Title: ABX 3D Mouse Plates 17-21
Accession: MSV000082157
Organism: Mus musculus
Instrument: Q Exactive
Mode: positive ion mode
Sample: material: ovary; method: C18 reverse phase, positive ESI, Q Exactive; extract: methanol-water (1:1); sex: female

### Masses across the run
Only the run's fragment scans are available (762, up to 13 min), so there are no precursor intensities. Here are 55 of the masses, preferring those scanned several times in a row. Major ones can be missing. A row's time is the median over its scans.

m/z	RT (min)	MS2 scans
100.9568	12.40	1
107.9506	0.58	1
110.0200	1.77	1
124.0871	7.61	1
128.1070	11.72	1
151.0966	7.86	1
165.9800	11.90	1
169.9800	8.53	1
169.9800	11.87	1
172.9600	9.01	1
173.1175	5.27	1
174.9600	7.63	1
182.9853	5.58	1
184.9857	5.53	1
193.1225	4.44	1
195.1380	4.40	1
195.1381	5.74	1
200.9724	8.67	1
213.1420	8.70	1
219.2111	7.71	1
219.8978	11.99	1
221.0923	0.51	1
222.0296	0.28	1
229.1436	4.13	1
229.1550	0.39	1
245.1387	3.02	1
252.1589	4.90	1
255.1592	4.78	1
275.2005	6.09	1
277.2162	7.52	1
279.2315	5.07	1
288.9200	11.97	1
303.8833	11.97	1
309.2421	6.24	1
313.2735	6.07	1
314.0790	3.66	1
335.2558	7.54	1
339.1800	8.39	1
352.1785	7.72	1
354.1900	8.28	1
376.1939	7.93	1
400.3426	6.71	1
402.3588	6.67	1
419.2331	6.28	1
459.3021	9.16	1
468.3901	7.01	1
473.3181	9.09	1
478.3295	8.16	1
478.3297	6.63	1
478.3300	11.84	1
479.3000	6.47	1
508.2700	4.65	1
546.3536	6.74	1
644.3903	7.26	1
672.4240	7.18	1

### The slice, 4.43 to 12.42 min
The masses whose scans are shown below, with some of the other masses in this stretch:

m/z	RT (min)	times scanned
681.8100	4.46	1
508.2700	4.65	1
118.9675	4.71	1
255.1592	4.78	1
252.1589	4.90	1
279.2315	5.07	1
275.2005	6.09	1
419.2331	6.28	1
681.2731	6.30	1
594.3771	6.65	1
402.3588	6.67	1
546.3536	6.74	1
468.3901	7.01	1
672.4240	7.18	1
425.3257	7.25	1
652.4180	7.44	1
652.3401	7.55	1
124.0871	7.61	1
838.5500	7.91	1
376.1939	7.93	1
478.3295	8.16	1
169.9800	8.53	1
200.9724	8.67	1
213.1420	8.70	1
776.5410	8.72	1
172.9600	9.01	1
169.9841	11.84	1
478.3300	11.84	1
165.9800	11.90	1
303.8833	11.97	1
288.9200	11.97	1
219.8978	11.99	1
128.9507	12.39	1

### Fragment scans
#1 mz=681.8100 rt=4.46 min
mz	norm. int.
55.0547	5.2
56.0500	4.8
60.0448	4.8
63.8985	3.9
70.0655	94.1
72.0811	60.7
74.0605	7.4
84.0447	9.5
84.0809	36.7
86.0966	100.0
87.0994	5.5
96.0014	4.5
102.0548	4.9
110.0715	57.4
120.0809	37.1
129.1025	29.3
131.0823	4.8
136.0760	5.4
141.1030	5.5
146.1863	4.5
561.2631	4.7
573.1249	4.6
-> Fragments with one fitting formula: 141.1030 C7H13N2O+, 136.0760 C8H10NO+, 129.1025 C6H13N2O+, 120.0809 C8H10N+, 110.0715 C5H8N3+, 86.0966 C5H12N+, 84.0809 C5H10N+, 84.0447 C4H6NO+, 74.0605 C3H8NO+, 72.0811 C4H10N+, 70.0655 C4H8N+, 55.0547 C4H7+. Commonly read as 120.0809 (phenylalanine immonium), 110.0715 (histidine immonium), 86.0966 (leucine or isoleucine immonium), though other structures fit.

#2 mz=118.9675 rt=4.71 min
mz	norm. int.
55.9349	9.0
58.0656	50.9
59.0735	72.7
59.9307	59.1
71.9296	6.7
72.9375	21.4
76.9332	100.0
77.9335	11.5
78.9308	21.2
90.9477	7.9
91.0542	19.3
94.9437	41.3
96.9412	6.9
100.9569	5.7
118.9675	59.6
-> Likely inorganic or metal-containing ion. Confidence 0.80.

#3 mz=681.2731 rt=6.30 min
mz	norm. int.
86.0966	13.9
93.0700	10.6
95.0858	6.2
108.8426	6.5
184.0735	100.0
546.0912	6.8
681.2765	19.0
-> Fragments with one fitting formula: 95.0858 C7H11+, 93.0700 C7H9+, 86.0966 C5H12N+.

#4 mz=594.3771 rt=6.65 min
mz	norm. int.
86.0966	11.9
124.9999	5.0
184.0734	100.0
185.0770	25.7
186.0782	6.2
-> A weak lead: PC 21:1;O, C29H56NO9P, [M+H]+. Confidence 0.53.
Peaks: 86.0966: C5H12N+; 124.9999: C2H6O4P+; 184.0734: C5H15NO4P+

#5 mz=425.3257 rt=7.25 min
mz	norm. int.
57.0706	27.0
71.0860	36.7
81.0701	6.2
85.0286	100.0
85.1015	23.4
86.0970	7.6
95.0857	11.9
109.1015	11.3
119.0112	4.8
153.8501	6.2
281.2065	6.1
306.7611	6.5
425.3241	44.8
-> Ion formula probably C25H45O5+. Confidence 0.64.
Peaks: 57.0706: C4H9+; 71.0860: C5H11+; 81.0701: C6H9+; 85.0286: C4H5O2+; 85.1015: C6H13+; 95.0857: C7H11+; 109.1015: C8H13+; 425.3241: C25H45O5+ precursor

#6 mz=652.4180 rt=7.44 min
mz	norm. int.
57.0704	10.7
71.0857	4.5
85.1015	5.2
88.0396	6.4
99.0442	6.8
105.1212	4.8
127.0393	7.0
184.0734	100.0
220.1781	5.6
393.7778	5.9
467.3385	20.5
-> Ion C32H63NO10P+, likely [M+H]+ of C32H62NO10P; structure open. Confidence 0.72.
Peaks: 57.0704: C4H9+; 71.0857: C5H11+; 85.1015: C6H13+; 88.0396: C3H6NO2+; 99.0442: C5H7O2+; 127.0393: C6H7O3+; 184.0734: C5H15NO4P+; 467.3385: C27H47O6+

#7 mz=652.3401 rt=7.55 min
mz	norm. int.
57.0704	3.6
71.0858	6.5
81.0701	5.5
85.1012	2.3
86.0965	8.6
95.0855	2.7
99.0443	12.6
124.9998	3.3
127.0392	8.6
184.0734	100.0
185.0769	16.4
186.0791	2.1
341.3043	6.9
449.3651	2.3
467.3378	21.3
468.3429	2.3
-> Fragments with one fitting formula: 127.0392 C6H7O3+, 99.0443 C5H7O2+, 86.0965 C5H12N+, 81.0701 C6H9+, 71.0858 C5H11+.

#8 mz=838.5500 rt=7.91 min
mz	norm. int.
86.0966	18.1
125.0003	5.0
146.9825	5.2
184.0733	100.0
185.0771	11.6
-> Ion formula probably C46H79NO10P+. The selected precursor is its M+2 isotope peak. Confidence 0.52.

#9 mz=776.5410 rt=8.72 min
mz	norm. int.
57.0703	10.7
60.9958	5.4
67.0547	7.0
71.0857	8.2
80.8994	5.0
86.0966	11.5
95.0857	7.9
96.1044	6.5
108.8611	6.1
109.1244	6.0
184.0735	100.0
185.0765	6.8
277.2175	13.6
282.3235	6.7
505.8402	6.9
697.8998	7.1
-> A weak lead: PS 35:1, C41H78NO10P, [M+H]+. Confidence 0.63.
Peaks: 57.0703: C4H9+; 67.0547: C5H7+; 71.0857: C5H11+; 86.0966: C5H12N+; 95.0857: C7H11+; 184.0735: C5H15NO4P+; 277.2175: C18H29O2+

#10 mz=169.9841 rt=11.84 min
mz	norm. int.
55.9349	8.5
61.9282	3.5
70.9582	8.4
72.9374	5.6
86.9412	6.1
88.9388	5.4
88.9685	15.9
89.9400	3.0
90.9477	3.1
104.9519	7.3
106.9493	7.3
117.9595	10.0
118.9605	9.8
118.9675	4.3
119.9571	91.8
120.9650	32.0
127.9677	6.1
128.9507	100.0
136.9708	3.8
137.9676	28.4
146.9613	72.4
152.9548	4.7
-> Likely inorganic or metal-containing ion. Confidence 0.80.

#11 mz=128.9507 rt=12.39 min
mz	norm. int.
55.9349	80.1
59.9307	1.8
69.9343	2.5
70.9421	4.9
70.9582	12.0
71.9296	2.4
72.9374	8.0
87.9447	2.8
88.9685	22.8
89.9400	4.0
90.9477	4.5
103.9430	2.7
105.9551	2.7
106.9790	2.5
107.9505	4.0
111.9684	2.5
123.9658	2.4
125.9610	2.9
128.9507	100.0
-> Likely inorganic or metal-containing ion. Confidence 0.80.

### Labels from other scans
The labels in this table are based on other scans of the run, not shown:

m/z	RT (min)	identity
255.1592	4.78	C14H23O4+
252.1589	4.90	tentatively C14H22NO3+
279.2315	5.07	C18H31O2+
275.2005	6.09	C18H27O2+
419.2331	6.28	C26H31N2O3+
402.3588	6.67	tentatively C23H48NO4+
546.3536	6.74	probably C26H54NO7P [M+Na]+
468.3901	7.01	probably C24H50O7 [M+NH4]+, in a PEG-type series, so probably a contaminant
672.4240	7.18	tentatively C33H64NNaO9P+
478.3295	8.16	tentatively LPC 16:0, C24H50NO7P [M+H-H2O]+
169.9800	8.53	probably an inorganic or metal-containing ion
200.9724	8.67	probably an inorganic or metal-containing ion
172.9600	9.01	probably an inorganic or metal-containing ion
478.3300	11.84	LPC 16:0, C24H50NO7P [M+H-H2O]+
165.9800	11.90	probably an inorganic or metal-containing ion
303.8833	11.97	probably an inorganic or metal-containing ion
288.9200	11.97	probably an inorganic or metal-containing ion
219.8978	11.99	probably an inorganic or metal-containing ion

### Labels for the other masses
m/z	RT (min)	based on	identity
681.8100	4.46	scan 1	unassigned
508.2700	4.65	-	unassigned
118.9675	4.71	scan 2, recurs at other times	probably an inorganic or metal-containing ion (perhaps background, or a peak's tail)
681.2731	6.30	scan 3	unassigned
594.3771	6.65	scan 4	tentatively PC 21:1;O, C29H56NO9P [M+H]+
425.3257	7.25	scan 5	tentatively C25H45O5+
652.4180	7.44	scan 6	probably C32H62NO10P [M+H]+
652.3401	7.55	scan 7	unassigned
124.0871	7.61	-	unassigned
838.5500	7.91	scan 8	perhaps an isotope peak of C46H79NO10P+
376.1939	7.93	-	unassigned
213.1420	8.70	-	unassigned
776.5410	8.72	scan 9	tentatively PS 35:1, C41H78NO10P [M+H]+
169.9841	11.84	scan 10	probably an inorganic or metal-containing ion
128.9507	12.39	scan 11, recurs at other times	probably an inorganic or metal-containing ion (perhaps background, or a peak's tail)